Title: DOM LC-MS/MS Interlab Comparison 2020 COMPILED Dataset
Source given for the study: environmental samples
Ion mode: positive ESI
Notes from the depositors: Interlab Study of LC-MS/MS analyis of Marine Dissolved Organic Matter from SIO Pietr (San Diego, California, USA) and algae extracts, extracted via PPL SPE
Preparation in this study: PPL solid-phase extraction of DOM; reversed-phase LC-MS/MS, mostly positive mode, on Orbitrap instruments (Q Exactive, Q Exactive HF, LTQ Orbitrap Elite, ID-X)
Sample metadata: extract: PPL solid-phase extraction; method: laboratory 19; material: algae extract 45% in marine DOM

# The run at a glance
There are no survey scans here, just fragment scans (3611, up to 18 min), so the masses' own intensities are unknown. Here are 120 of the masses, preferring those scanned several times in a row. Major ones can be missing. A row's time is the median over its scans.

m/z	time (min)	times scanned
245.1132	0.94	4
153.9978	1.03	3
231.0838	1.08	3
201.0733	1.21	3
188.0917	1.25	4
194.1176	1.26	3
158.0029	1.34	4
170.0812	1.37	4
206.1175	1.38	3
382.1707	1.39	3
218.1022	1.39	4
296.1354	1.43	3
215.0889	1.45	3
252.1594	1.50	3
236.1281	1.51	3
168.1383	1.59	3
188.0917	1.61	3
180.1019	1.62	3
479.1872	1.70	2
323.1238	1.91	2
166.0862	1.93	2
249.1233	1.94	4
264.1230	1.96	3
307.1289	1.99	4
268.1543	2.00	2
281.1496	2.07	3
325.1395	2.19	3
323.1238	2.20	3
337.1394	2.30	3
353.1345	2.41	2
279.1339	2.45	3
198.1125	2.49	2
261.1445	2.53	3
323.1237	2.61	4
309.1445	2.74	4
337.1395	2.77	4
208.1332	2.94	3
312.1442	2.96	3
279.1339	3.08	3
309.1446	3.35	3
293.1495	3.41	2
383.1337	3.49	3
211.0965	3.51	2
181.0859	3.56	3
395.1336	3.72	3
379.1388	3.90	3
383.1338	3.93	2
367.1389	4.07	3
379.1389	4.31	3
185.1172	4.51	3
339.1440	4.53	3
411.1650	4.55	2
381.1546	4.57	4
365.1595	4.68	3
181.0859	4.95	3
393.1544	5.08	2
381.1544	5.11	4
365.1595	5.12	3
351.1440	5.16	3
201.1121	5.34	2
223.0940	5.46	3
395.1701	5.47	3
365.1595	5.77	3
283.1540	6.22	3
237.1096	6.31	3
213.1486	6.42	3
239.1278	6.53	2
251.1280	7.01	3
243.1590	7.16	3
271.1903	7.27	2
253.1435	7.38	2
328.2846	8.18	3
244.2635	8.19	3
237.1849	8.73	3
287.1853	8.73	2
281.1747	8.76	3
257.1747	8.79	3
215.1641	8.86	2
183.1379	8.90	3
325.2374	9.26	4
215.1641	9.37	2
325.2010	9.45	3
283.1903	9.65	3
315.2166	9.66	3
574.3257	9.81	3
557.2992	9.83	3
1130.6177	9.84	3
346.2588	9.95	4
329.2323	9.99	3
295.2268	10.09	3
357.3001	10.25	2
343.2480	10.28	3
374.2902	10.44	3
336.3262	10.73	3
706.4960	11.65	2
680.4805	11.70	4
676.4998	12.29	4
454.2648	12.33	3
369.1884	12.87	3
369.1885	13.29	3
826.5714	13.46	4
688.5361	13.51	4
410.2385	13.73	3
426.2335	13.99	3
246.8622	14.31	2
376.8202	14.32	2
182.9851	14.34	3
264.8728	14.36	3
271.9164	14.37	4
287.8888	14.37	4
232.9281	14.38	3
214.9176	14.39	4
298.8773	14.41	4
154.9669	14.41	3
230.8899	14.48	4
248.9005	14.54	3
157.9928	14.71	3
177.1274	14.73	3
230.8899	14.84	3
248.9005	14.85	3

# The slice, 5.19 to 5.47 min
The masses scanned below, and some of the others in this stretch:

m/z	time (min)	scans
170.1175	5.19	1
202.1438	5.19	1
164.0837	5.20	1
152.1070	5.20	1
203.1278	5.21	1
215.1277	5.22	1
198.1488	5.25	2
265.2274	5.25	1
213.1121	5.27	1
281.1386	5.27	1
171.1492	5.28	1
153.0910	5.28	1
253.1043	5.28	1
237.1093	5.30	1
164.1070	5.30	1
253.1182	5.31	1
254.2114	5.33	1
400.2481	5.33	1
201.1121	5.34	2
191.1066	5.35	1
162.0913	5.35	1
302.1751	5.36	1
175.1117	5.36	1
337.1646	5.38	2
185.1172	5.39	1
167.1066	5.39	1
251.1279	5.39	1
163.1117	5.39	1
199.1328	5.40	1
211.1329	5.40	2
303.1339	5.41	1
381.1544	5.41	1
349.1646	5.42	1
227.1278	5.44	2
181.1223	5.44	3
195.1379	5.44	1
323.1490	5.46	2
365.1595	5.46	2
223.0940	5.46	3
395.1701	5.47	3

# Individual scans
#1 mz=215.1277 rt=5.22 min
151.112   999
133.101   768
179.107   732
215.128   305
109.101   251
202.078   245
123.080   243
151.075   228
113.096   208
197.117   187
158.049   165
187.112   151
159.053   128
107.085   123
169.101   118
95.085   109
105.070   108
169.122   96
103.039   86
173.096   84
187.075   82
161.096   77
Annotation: A weak lead: FA 11:2;O2, C11H18O4, [M+H]+. (p = 0.56).
Fragment ions: 95.085 = C7H11+ (C4H8O4 lost) | 103.039 = C4H7O3+ (C7H12O lost) | 105.070 = C8H9+ | 107.085 = C8H11+ (C3H8O4 lost) | 109.101 = C8H13+ (C3H6O4 lost) | 113.096 = C7H13O+ (C4H6O3 lost) | 133.101 = C10H13+ | 151.075 = C9H11O2+ | 151.112 = C10H15O+ (CH2O2 + H2O lost) | 161.096 = C11H13O+ (3 H2O lost) | 169.122 = C10H17O2+ (CH2O2 lost) | 179.107 = C11H15O2+ (2 H2O lost) | 197.117 = C11H17O3+ (H2O lost) | 215.128 = C11H19O4+ precursor

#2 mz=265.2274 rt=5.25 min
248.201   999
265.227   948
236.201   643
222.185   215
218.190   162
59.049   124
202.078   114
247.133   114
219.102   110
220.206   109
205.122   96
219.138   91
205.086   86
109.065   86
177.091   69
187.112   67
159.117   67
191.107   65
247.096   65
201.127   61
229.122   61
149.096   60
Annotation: Tentative composition C16H29N2O+. (p = 0.59).
Fragment ions: 59.049 = C3H7O+ | 109.065 = C7H9O+ (C9H20N2 lost) | 149.096 = C10H13O+ (C6H16N2 lost) | 218.190 = C15H24N+ (CH5NO lost) | 220.206 = C15H26N+ (CH3NO lost) | 222.185 = C14H24NO+ (C2H5N lost) | 236.201 = C15H26NO+ (CH3N lost) | 248.201 = C16H26NO+ (NH3 lost) | 265.227 = C16H29N2O+ precursor

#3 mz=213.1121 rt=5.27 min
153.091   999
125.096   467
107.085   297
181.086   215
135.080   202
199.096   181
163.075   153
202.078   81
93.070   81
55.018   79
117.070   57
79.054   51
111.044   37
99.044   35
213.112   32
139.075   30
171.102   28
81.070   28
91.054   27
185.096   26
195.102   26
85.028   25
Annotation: Ion C11H17O4+, likely [M+H]+ of C11H16O4; structure open. (p = 0.92).
Fragment ions: 55.018 = C3H3O+ (C8H14O3 lost) | 79.054 = C6H7+ (C5H10O4 lost) | 93.070 = C7H9+ (C4H8O4 lost) | 107.085 = C8H11+ (C3H6O4 lost) | 117.070 = C9H9+ | 125.096 = C8H13O+ (C3H4O3 lost) | 135.080 = C9H11O+ (C2H6O3 lost) | 153.091 = C9H13O2+ (C2H4O2 lost) | 163.075 = C10H11O2+ | 181.086 = C10H13O3+ (CH4O lost) | 199.096 = C10H15O4+ (CH2 lost) | 213.112 = C11H17O4+ precursor

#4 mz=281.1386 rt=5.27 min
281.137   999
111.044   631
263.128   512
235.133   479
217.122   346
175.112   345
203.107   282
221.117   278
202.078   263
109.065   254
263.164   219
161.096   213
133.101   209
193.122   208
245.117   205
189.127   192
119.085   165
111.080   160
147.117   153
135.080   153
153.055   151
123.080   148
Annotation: Ion C15H21O5+, likely [M+H]+ of C15H20O5; structure open. (p = 0.76).
Fragment ions: 109.065 = C7H9O+ (C8H12O4 lost) | 111.044 = C6H7O2+ (C9H14O3 lost) | 111.080 = C7H11O+ (C8H10O4 lost) | 119.085 = C9H11+ (C6H10O5 lost) | 133.101 = C10H13+ (C5H8O5 lost) | 135.080 = C9H11O+ (C6H10O4 lost) | 147.117 = C11H15+ (C4H6O5 lost) | 153.055 = C8H9O3+ (C7H12O2 lost) | 161.096 = C11H13O+ (C4H8O4 lost) | 175.112 = C12H15O+ (C3H6O4 lost) | 189.127 = C13H17O+ (C2H4O4 lost) | 193.122 = C12H17O2+ (C3H4O3 lost) | 203.107 = C13H15O2+ (C2H6O3 lost) | 217.122 = C14H17O2+ (CH2O2 + H2O lost) | 221.117 = C13H17O3+ (C2H4O2 lost) | 235.133 = C14H19O3+ (CH2O2 lost) | 245.117 = C15H17O3+ (2 H2O lost) | 263.128 = C15H19O4+ (H2O lost) | 281.137 = C15H21O5+ precursor

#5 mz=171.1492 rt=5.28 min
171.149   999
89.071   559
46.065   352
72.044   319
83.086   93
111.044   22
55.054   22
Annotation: 3-Cyclohexyl-1,1-dimethylurea, CN(C)C(=O)NC1CCCCC1; C9H18N2O, [M+H]+. No standard was run. (p = 0.92).
Chance of each structure for C9H18N2O [M+H]+: 3-Cyclohexyl-1,1-dimethylurea, CN(C)C(=O)NC1CCCCC1: 92% | other: 8%
Fragment ions: 46.065 = C2H8N+ (C7H11NO lost) | 72.044 = C3H6NO+ (C6H13N lost) | 83.086 = C6H11+ (C3H8N2O lost) | 89.071 = C3H9N2O+ (C6H10 lost) | 171.149 = C9H19N2O+ precursor

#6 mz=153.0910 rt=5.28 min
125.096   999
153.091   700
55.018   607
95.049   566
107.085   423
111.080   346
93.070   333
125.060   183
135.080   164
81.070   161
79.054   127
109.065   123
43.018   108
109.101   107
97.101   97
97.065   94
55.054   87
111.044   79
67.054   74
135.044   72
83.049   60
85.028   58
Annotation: The ion is C9H13O2+. (p = 1.00).
Fragment ions: 43.018 = C2H3O+ (C7H10O lost) | 55.018 = C3H3O+ (C6H10O lost) | 55.054 = C4H7+ (C5H6O2 lost) | 67.054 = C5H7+ (C4H6O2 lost) | 79.054 = C6H7+ (C3H6O2 lost) | 81.070 = C6H9+ (C3H4O2 lost) | 83.049 = C5H7O+ (C4H6O lost) | 85.028 = C4H5O2+ (C5H8 lost) | 93.070 = C7H9+ (C2H4O2 lost) | 95.049 = C6H7O+ (C3H6O lost) | 97.065 = C6H9O+ (C3H4O lost) | 97.101 = C7H13+ (C2O2 lost) | 107.085 = C8H11+ (CH2O2 lost) | 109.065 = C7H9O+ (C2H4O lost) | 109.101 = C8H13+ (CO2 lost) | 111.044 = C6H7O2+ (C3H6 lost) | 111.080 = C7H11O+ (C2H2O lost) | 125.060 = C7H9O2+ (C2H4 lost) | 125.096 = C8H13O+ (CO lost) | 135.080 = C9H11O+ (H2O lost) | 153.091 = C9H13O2+ precursor

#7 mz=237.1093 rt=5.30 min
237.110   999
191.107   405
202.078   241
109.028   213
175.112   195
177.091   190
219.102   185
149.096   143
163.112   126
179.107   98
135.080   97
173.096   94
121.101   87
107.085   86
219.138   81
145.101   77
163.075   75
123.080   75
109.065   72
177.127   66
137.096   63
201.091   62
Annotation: Comes out with scan 1, and the two masses fit one molecule, C11H18O4, as [M+H]+ there and [M+Na]+ here. The ion is then C11H18NaO4+.
Fragment ions: 107.085 = C8H11+ (C3H7NaO4 lost) | 109.028 = C6H5O2+ | 109.065 = C7H9O+ (C4H9NaO3 lost) | 135.080 = C9H11O+ | 145.101 = C11H13+ | 149.096 = C10H13O+ | 163.075 = C10H11O2+ | 163.112 = C11H15O+ | 177.091 = C11H13O2+ | 179.107 = C11H15O2+ | 237.110 = C11H18NaO4+ precursor

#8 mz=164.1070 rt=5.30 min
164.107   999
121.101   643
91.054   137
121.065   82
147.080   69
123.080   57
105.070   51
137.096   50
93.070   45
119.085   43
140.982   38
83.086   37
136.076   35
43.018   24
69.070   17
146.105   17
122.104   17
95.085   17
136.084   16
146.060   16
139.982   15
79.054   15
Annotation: The ion is C10H14NO+. (p = 1.00).
Fragment ions: 83.086 = C6H11+ (C4H3NO lost) | 91.054 = C7H7+ (C3H7NO lost) | 93.070 = C7H9+ (C3H5NO lost) | 105.070 = C8H9+ (C2H5NO lost) | 119.085 = C9H11+ (CH3NO lost) | 121.065 = C8H9O+ (C2H5N lost) | 136.076 = C8H10NO+ (C2H4 lost) | 147.080 = C10H11O+ (NH3 lost) | 164.107 = C10H14NO+ precursor

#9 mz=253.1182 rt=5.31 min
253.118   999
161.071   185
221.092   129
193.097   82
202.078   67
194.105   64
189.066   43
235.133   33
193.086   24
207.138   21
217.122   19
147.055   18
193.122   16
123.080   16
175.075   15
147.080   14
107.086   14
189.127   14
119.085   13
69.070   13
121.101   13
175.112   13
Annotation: Ion C12H17N2O4+, likely [M+H]+ of C12H16N2O4; structure open. (p = 0.95).
Fragment ions: 69.070 = C5H9+ (C7H8N2O4 lost) | 107.086 = C8H11+ (C4H6N2O4 lost) | 119.085 = C9H11+ (C3H6N2O4 lost) | 147.055 = C8H7N2O+ (C4H10O3 lost) | 147.080 = C10H11O+ (C2H6N2O3 lost) | 161.071 = C9H9N2O+ (C3H8O3 lost) | 175.075 = C11H11O2+ (CH6N2O2 lost) | 189.066 = C10H9N2O2+ | 193.086 = C11H13O3+ (CH4N2O lost) | 193.097 = C10H13N2O2+ (C2H4O2 lost) | 194.105 = C10H14N2O2+• | 221.092 = C11H13N2O3+ (CH4O lost) | 253.118 = C12H17N2O4+ precursor

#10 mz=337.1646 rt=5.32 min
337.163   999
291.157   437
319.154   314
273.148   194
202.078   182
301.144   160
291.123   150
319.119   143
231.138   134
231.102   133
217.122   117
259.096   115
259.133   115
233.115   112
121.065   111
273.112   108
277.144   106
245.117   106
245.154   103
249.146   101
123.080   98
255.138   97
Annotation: Ion C18H25O6+, likely [M+H]+ of C18H24O6; structure open. (p = 0.92).
Fragment ions: 121.065 = C8H9O+ | 217.122 = C14H17O2+ (C4H8O4 lost) | 231.102 = C14H15O3+ (C4H10O3 lost) | 231.138 = C15H19O2+ (C3H6O4 lost) | 245.117 = C15H17O3+ (C3H8O3 lost) | 245.154 = C16H21O2+ (C2H4O4 lost) | 255.138 = C17H19O2+ | 259.096 = C15H15O4+ | 259.133 = C16H19O3+ (C2H6O3 lost) | 273.112 = C16H17O4+ | 273.148 = C17H21O3+ (CH2O2 + H2O lost) | 277.144 = C16H21O4+ (C2H4O2 lost) | 291.123 = C16H19O5+ (C2H6O lost) | 301.144 = C18H21O4+ (2 H2O lost) | 319.154 = C18H23O5+ (H2O lost) | 337.163 = C18H25O6+ precursor

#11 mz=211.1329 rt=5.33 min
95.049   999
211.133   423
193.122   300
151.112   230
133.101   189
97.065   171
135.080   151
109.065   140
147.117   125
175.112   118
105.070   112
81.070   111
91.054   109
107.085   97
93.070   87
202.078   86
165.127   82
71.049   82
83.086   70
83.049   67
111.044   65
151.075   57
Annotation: Ion C12H19O3+, likely [M+H]+ of C12H18O3; structure open. (p = 0.74).
Fragment ions: 71.049 = C4H7O+ (C8H12O2 lost) | 81.070 = C6H9+ (C6H10O3 lost) | 83.049 = C5H7O+ (C7H12O2 lost) | 83.086 = C6H11+ (C6H8O3 lost) | 91.054 = C7H7+ (C5H12O3 lost) | 93.070 = C7H9+ (C5H10O3 lost) | 95.049 = C6H7O+ (C6H12O2 lost) | 97.065 = C6H9O+ (C6H10O2 lost) | 105.070 = C8H9+ (C4H10O3 lost) | 107.085 = C8H11+ (C4H8O3 lost) | 109.065 = C7H9O+ (C5H10O2 lost) | 111.044 = C6H7O2+ (C6H12O lost) | 133.101 = C10H13+ (C2H6O3 lost) | 135.080 = C9H11O+ (C3H8O2 lost) | 147.117 = C11H15+ (CH2O2 + H2O lost) | 151.075 = C9H11O2+ (C3H8O lost) | 151.112 = C10H15O+ (C2H4O2 lost) | 165.127 = C11H17O+ (CH2O2 lost) | 175.112 = C12H15O+ (2 H2O lost) | 193.122 = C12H17O2+ (H2O lost) | 211.133 = C12H19O3+ precursor

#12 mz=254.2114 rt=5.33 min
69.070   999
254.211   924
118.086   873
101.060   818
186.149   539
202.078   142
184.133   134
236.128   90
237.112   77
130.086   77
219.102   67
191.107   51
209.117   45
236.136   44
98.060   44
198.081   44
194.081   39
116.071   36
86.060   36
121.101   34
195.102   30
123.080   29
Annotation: The ion is C15H28NO2+. (p = 1.00).
Fragment ions: 69.070 = C5H9+ (C10H19NO2 lost) | 98.060 = C5H8NO+ (C10H20O lost) | 101.060 = C5H9O2+ (C10H19N lost) | 118.086 = C5H12NO2+ (C10H16 lost) | 130.086 = C6H12NO2+ (C9H16 lost) | 184.133 = C10H18NO2+ (C5H10 lost) | 186.149 = C10H20NO2+ (C5H8 lost) | 254.211 = C15H28NO2+ precursor

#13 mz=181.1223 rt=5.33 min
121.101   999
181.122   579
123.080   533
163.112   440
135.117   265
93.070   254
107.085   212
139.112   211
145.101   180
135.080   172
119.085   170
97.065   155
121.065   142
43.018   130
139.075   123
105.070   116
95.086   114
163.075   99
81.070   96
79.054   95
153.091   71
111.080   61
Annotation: The ion is C11H17O2+. (p = 1.00).
Fragment ions: 43.018 = C2H3O+ (C9H14O lost) | 79.054 = C6H7+ (C5H10O2 lost) | 81.070 = C6H9+ (C5H8O2 lost) | 93.070 = C7H9+ (C4H8O2 lost) | 95.086 = C7H11+ (C4H6O2 lost) | 97.065 = C6H9O+ (C5H8O lost) | 105.070 = C8H9+ (C3H8O2 lost) | 107.085 = C8H11+ (C3H6O2 lost) | 111.080 = C7H11O+ (C4H6O lost) | 119.085 = C9H11+ (C2H6O2 lost) | 121.065 = C8H9O+ (C3H8O lost) | 135.080 = C9H11O+ (C2H6O lost) | 135.117 = C10H15+ (CH2O2 lost) | 139.075 = C8H11O2+ (C3H6 lost) | 139.112 = C9H15O+ (C2H2O lost) | 145.101 = C11H13+ (2 H2O lost) | 153.091 = C9H13O2+ (C2H4 lost) | 163.112 = C11H15O+ (H2O lost) | 181.122 = C11H17O2+ precursor

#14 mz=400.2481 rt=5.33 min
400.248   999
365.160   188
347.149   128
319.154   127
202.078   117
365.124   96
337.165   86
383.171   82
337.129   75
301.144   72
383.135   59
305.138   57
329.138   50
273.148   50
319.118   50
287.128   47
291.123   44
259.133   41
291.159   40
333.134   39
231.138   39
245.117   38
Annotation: Tentative composition C24H34NO4+. A better scan would help confirm this.

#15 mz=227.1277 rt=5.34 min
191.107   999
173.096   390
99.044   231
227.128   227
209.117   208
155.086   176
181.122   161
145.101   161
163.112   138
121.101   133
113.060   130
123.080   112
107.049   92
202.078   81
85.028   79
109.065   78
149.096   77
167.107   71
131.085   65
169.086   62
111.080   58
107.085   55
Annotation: Ion C12H19O4+, likely [M+H]+ of C12H18O4; structure open. (p = 0.92).
Fragment ions: 85.028 = C4H5O2+ (C8H14O2 lost) | 99.044 = C5H7O2+ (C7H12O2 lost) | 107.049 = C7H7O+ (C5H12O3 lost) | 107.085 = C8H11+ (C4H8O4 lost) | 109.065 = C7H9O+ (C5H10O3 lost) | 111.080 = C7H11O+ (C5H8O3 lost) | 113.060 = C6H9O2+ (C6H10O2 lost) | 131.085 = C10H11+ | 145.101 = C11H13+ | 149.096 = C10H13O+ (C2H6O3 lost) | 155.086 = C12H11+ | 163.112 = C11H15O+ (CH2O2 + H2O lost) | 167.107 = C10H15O2+ (C2H4O2 lost) | 169.086 = C9H13O3+ (C3H6O lost) | 173.096 = C12H13O+ (3 H2O lost) | 181.122 = C11H17O2+ (CH2O2 lost) | 191.107 = C12H15O2+ (2 H2O lost) | 209.117 = C12H17O3+ (H2O lost) | 227.128 = C12H19O4+ precursor

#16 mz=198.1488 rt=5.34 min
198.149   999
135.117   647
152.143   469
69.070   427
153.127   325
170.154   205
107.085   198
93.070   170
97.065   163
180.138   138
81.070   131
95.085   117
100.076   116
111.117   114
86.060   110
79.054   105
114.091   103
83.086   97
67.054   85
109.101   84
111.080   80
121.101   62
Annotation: The ion is C11H20NO2+. (p = 1.00).
Fragment ions: 67.054 = C5H7+ (C6H13NO2 lost) | 69.070 = C5H9+ (C6H11NO2 lost) | 79.054 = C6H7+ (C5H13NO2 lost) | 81.070 = C6H9+ (C5H11NO2 lost) | 83.086 = C6H11+ (C5H9NO2 lost) | 86.060 = C4H8NO+ (C7H12O lost) | 93.070 = C7H9+ (C4H11NO2 lost) | 95.085 = C7H11+ (C4H9NO2 lost) | 97.065 = C6H9O+ (C5H11NO lost) | 100.076 = C5H10NO+ (C6H10O lost) | 107.085 = C8H11+ (C3H9NO2 lost) | 109.101 = C8H13+ (C3H7NO2 lost) | 111.080 = C7H11O+ (C4H9NO lost) | 111.117 = C8H15+ (C3H5NO2 lost) | 114.091 = C6H12NO+ (C5H8O lost) | 135.117 = C10H15+ (CH5NO2 lost) | 152.143 = C10H18N+ (CH2O2 lost) | 153.127 = C10H17O+ (CH3NO lost) | 170.154 = C10H20NO+ (CO lost) | 180.138 = C11H18NO+ (H2O lost) | 198.149 = C11H20NO2+ precursor

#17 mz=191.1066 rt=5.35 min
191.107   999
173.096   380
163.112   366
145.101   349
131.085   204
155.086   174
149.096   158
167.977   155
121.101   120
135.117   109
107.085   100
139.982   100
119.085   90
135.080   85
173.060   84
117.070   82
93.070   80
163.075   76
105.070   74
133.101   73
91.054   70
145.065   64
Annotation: The ion is C12H15O2+. (p = 1.00).
Fragment ions: 91.054 = C7H7+ (C5H8O2 lost) | 93.070 = C7H9+ (C5H6O2 lost) | 105.070 = C8H9+ (C4H6O2 lost) | 107.085 = C8H11+ (C4H4O2 lost) | 117.070 = C9H9+ (C3H6O2 lost) | 119.085 = C9H11+ (C3H4O2 lost) | 131.085 = C10H11+ (C2H4O2 lost) | 133.101 = C10H13+ (C2H2O2 lost) | 135.080 = C9H11O+ (C3H4O lost) | 135.117 = C10H15+ (C2O2 lost) | 145.065 = C10H9O+ (C2H6O lost) | 145.101 = C11H13+ (CH2O2 lost) | 149.096 = C10H13O+ (C2H2O lost) | 155.086 = C12H11+ (2 H2O lost) | 163.075 = C10H11O2+ (C2H4 lost) | 163.112 = C11H15O+ (CO lost) | 173.096 = C12H13O+ (H2O lost) | 191.107 = C12H15O2+ precursor

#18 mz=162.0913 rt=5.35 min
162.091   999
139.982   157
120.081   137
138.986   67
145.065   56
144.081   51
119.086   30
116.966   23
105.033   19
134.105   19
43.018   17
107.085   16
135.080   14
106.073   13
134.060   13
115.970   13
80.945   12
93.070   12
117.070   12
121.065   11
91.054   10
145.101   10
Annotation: Tentative composition C10H12NO+. (p = 0.89).
Fragment ions: 43.018 = C2H3O+ (C8H9N lost) | 91.054 = C7H7+ (C3H5NO lost) | 93.070 = C7H9+ (C3H3NO lost) | 105.033 = C7H5O+ (C3H7N lost) | 107.085 = C8H11+ (C2HNO lost) | 117.070 = C9H9+ (CH3NO lost) | 119.086 = C9H11+ (HNCO lost) | 120.081 = C8H10N+ (C2H2O lost) | 121.065 = C8H9O+ (C2H3N lost) | 134.060 = C8H8NO+ (C2H4 lost) | 135.080 = C9H11O+ (HCN lost) | 144.081 = C10H10N+ (H2O lost) | 145.065 = C10H9O+ (NH3 lost) | 162.091 = C10H12NO+ precursor

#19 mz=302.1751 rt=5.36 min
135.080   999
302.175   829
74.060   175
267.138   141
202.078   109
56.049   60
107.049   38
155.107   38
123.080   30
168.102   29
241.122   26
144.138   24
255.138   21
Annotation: Tentatively 4-[2-[4-(3-amino-2-hydroxypropoxy)phenyl]propan-2-yl]phenol, CC(C)(c1ccc(O)cc1)c1ccc(OCC(O)CN)cc1 or a related isomer (C18H23NO3, [M+H]+). (p = 0.52). Likely class: Benzene and substituted derivatives.
Chance of each structure for C18H23NO3 [M+H]+: 4-[2-[4-(3-amino-2-hydroxypropoxy)phenyl]propan-2-yl]phenol, CC(C)(c1ccc(O)cc1)c1ccc(OCC(O)CN)cc1: 42% | other: 58%
Fragment ions: 56.049 = C3H6N+ | 74.060 = C3H8NO+ | 135.080 = C9H11O+ (C9H13NO2 lost) | 267.138 = C18H19O2+ (H2O + NH3 lost) | 302.175 = C18H24NO3+ precursor

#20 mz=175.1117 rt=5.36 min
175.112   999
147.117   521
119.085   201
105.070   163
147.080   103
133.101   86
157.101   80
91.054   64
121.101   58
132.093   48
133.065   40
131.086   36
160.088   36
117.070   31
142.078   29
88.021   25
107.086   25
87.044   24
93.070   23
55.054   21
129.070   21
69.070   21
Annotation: The ion is C12H15O+. (p = 1.00).
Fragment ions: 55.054 = C4H7+ (C8H8O lost) | 91.054 = C7H7+ (C5H8O lost) | 93.070 = C7H9+ (C5H6O lost) | 105.070 = C8H9+ (C4H6O lost) | 107.086 = C8H11+ (C4H4O lost) | 117.070 = C9H9+ (C3H6O lost) | 119.085 = C9H11+ (C3H4O lost) | 131.086 = C10H11+ (C2H4O lost) | 133.065 = C9H9O+ (C3H6 lost) | 133.101 = C10H13+ (C2H2O lost) | 147.080 = C10H11O+ (C2H4 lost) | 147.117 = C11H15+ (CO lost) | 157.101 = C12H13+ (H2O lost) | 175.112 = C12H15O+ precursor

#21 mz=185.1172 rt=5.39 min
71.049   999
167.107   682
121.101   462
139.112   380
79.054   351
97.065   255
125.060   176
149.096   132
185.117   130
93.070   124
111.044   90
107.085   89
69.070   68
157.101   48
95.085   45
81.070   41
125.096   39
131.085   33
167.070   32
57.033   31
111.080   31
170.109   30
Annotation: The ion is C10H17O3+. (p = 0.99).
Fragment ions: 69.070 = C5H9+ (C5H8O3 lost) | 71.049 = C4H7O+ (C6H10O2 lost) | 79.054 = C6H7+ (C4H10O3 lost) | 81.070 = C6H9+ (C4H8O3 lost) | 93.070 = C7H9+ (C3H8O3 lost) | 95.085 = C7H11+ (C3H6O3 lost) | 97.065 = C6H9O+ (C4H8O2 lost) | 107.085 = C8H11+ (C2H6O3 lost) | 111.044 = C6H7O2+ (C4H10O lost) | 125.060 = C7H9O2+ (C3H8O lost) | 139.112 = C9H15O+ (CH2O2 lost) | 149.096 = C10H13O+ (2 H2O lost) | 167.107 = C10H15O2+ (H2O lost) | 185.117 = C10H17O3+ precursor

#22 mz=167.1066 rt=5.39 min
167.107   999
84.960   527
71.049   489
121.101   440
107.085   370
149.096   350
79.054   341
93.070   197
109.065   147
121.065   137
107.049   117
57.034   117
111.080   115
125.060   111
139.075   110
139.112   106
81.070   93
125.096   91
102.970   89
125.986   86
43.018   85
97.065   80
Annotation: The ion is C10H15O2+. (p = 1.00).
Fragment ions: 43.018 = C2H3O+ (C8H12O lost) | 57.034 = C3H5O+ (C7H10O lost) | 71.049 = C4H7O+ (C6H8O lost) | 79.054 = C6H7+ (C4H8O2 lost) | 81.070 = C6H9+ (C4H6O2 lost) | 93.070 = C7H9+ (C3H6O2 lost) | 97.065 = C6H9O+ (C4H6O lost) | 107.049 = C7H7O+ (C3H8O lost) | 107.085 = C8H11+ (C2H4O2 lost) | 109.065 = C7H9O+ (C3H6O lost) | 111.080 = C7H11O+ (C3H4O lost) | 121.065 = C8H9O+ (C2H6O lost) | 125.060 = C7H9O2+ (C3H6 lost) | 125.096 = C8H13O+ (C2H2O lost) | 139.075 = C8H11O2+ (C2H4 lost) | 139.112 = C9H15O+ (CO lost) | 149.096 = C10H13O+ (H2O lost) | 167.107 = C10H15O2+ precursor

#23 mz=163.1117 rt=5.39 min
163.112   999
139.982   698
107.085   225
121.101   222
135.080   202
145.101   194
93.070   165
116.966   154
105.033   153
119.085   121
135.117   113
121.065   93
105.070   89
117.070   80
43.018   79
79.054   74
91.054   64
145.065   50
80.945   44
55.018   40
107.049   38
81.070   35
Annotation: Tentative composition C11H15O+. (p = 0.84).
Fragment ions: 43.018 = C2H3O+ (C9H12 lost) | 55.018 = C3H3O+ (C8H12 lost) | 79.054 = C6H7+ (C5H8O lost) | 81.070 = C6H9+ (C5H6O lost) | 91.054 = C7H7+ (C4H8O lost) | 93.070 = C7H9+ (C4H6O lost) | 105.033 = C7H5O+ (C4H10 lost) | 105.070 = C8H9+ (C3H6O lost) | 107.049 = C7H7O+ (C4H8 lost) | 107.085 = C8H11+ (C3H4O lost) | 117.070 = C9H9+ (C2H6O lost) | 119.085 = C9H11+ (C2H4O lost) | 121.065 = C8H9O+ (C3H6 lost) | 135.080 = C9H11O+ (C2H4 lost) | 135.117 = C10H15+ (CO lost) | 145.101 = C11H13+ (H2O lost) | 163.112 = C11H15O+ precursor

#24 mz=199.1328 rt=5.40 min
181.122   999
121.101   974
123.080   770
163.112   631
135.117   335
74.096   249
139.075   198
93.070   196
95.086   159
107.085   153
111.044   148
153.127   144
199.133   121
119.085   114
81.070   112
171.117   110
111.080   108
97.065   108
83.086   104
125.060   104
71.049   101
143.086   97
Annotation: The ion is C11H19O3+. (p = 1.00).
Fragment ions: 71.049 = C4H7O+ (C7H12O2 lost) | 81.070 = C6H9+ (C5H10O3 lost) | 83.086 = C6H11+ (C5H8O3 lost) | 93.070 = C7H9+ (C4H10O3 lost) | 95.086 = C7H11+ (C4H8O3 lost) | 97.065 = C6H9O+ (C5H10O2 lost) | 107.085 = C8H11+ (C3H8O3 lost) | 111.044 = C6H7O2+ (C5H12O lost) | 111.080 = C7H11O+ (C4H8O2 lost) | 119.085 = C9H11+ | 125.060 = C7H9O2+ (C4H10O lost) | 135.117 = C10H15+ (CH2O2 + H2O lost) | 139.075 = C8H11O2+ (C3H8O lost) | 153.127 = C10H17O+ (CH2O2 lost) | 163.112 = C11H15O+ (2 H2O lost) | 181.122 = C11H17O2+ (H2O lost) | 199.133 = C11H19O3+ precursor

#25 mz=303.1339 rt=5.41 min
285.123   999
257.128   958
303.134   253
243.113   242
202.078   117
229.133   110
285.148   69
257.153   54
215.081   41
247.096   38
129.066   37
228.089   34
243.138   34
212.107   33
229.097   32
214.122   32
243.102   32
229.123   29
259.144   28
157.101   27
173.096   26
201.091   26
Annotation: Ion C16H19N2O4+, likely [M+H]+ of C16H18N2O4; structure open. (p = 0.86).
Chance of each structure for C16H18N2O4 [M+H]+: C=CC1=C(C)C(=CC2=C(C)C(CCC(=O)O)C(=O)N2)NC1=O: 8% | CCC1=C(C)C(=O)NC1=CC1=NC(=O)C(CCC(=O)O)=C1C (in silico): 3% | other: 89%
Fragment ions: 215.081 = C12H11N2O2+ (C4H8O2 lost) | 229.133 = C14H17N2O+ (C2H2O3 lost) | 243.113 = C14H15N2O2+ (C2H4O2 lost) | 257.128 = C15H17N2O2+ (CH2O2 lost) | 285.123 = C16H17N2O3+ (H2O lost) | 303.134 = C16H19N2O4+ precursor

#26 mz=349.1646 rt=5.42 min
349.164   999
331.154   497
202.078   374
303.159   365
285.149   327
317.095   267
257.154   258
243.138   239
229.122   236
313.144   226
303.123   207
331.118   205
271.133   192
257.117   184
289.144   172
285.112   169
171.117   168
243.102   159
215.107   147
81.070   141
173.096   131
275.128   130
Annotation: The ion is C19H25O6+. (p = 1.00).
Fragment ions: 81.070 = C6H9+ | 171.117 = C13H15+ (C6H10O6 lost) | 173.096 = C12H13O+ (C7H12O5 lost) | 215.107 = C14H15O2+ (C5H10O4 lost) | 229.122 = C15H17O2+ (C4H8O4 lost) | 243.102 = C15H15O3+ (C4H10O3 lost) | 243.138 = C16H19O2+ (C3H6O4 lost) | 257.117 = C16H17O3+ (C3H8O3 lost) | 257.154 = C17H21O2+ (C2H4O4 lost) | 271.133 = C17H19O3+ (C2H6O3 lost) | 275.128 = C16H19O4+ (C3H6O2 lost) | 285.112 = C17H17O4+ | 285.149 = C18H21O3+ (CH2O2 + H2O lost) | 289.144 = C17H21O4+ (C2H4O2 lost) | 303.123 = C17H19O5+ (C2H6O lost) | 303.159 = C18H23O4+ (CH2O2 lost) | 313.144 = C19H21O4+ (2 H2O lost) | 331.154 = C19H23O5+ (H2O lost) | 349.164 = C19H25O6+ precursor

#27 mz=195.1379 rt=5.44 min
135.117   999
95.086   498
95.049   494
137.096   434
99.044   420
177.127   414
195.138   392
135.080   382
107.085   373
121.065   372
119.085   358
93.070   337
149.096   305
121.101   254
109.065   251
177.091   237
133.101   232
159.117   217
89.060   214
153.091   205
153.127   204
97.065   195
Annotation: The ion is C12H19O2+. (p = 1.00).
Fragment ions: 93.070 = C7H9+ (C5H10O2 lost) | 95.049 = C6H7O+ (C6H12O lost) | 95.086 = C7H11+ (C5H8O2 lost) | 97.065 = C6H9O+ (C6H10O lost) | 99.044 = C5H7O2+ (C7H12 lost) | 107.085 = C8H11+ (C4H8O2 lost) | 109.065 = C7H9O+ (C5H10O lost) | 119.085 = C9H11+ (C3H8O2 lost) | 121.065 = C8H9O+ (C4H10O lost) | 133.101 = C10H13+ (C2H6O2 lost) | 135.080 = C9H11O+ (C3H8O lost) | 135.117 = C10H15+ (C2H4O2 lost) | 149.096 = C10H13O+ (C2H6O lost) | 153.091 = C9H13O2+ (C3H6 lost) | 153.127 = C10H17O+ (C2H2O lost) | 159.117 = C12H15+ (2 H2O lost) | 177.127 = C12H17O+ (H2O lost) | 195.138 = C12H19O2+ precursor

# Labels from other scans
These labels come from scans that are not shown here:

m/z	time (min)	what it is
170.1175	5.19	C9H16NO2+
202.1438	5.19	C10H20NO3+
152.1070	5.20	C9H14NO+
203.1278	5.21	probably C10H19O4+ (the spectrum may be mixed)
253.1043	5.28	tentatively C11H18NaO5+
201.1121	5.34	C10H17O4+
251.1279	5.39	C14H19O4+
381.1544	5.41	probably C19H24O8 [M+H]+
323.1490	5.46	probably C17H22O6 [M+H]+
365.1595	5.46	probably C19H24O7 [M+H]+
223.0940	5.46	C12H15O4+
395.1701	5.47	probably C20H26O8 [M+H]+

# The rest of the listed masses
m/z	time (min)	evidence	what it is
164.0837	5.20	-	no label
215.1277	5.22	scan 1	tentatively FA 11:2;O2, C11H18O4 [M+H]+
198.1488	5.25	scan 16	C11H20NO2+
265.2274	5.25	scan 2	tentatively C16H29N2O+
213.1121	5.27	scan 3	probably C11H16O4 [M+H]+
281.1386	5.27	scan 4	probably C15H20O5 [M+H]+
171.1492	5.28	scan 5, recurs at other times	3-Cyclohexyl-1,1-dimethylurea, C9H18N2O [M+H]+ (perhaps background, or a peak's tail)
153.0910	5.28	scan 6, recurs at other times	C9H13O2+ (perhaps background, or a peak's tail)
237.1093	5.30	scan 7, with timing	probably [M+Na]+ of the molecule that gives 215.1277 (tentatively FA 11:2;O2)
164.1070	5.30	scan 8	C10H14NO+
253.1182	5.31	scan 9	probably C12H16N2O4 [M+H]+
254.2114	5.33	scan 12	C15H28NO2+
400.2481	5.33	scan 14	tentatively C24H34NO4+
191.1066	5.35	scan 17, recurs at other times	C12H15O2+ (perhaps background, or a peak's tail)
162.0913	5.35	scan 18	tentatively C10H12NO+
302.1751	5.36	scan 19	tentatively 4-[2-[4-(3-amino-2-hydroxypropoxy)phenyl]propan-2-yl]phenol or an isomer, C18H23NO3 [M+H]+, usually a lab contaminant
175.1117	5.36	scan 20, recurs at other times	C12H15O+ (perhaps background, or a peak's tail)
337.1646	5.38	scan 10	probably C18H24O6 [M+H]+
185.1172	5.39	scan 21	C10H17O3+
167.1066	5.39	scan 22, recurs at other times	C10H15O2+ (perhaps background, or a peak's tail)
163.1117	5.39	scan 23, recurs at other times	tentatively C11H15O+ (perhaps background, or a peak's tail)
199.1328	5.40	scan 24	C11H19O3+
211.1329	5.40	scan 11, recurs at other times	probably C12H18O3 [M+H]+ (perhaps background, or a peak's tail)
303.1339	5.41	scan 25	probably C16H18N2O4 [M+H]+
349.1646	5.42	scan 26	C19H25O6+
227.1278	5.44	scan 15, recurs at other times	probably C12H18O4 [M+H]+ (perhaps background, or a peak's tail)
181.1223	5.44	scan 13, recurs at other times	C11H17O2+ (perhaps background, or a peak's tail)
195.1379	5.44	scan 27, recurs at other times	C12H19O2+ (perhaps background, or a peak's tail)

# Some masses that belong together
- At 5.22 min, 2 masses probably come from one molecule, tentatively FA 11:2;O2 (C11H18O4): 215.1277 [M+H]+ and 237.1093 [M+Na]+.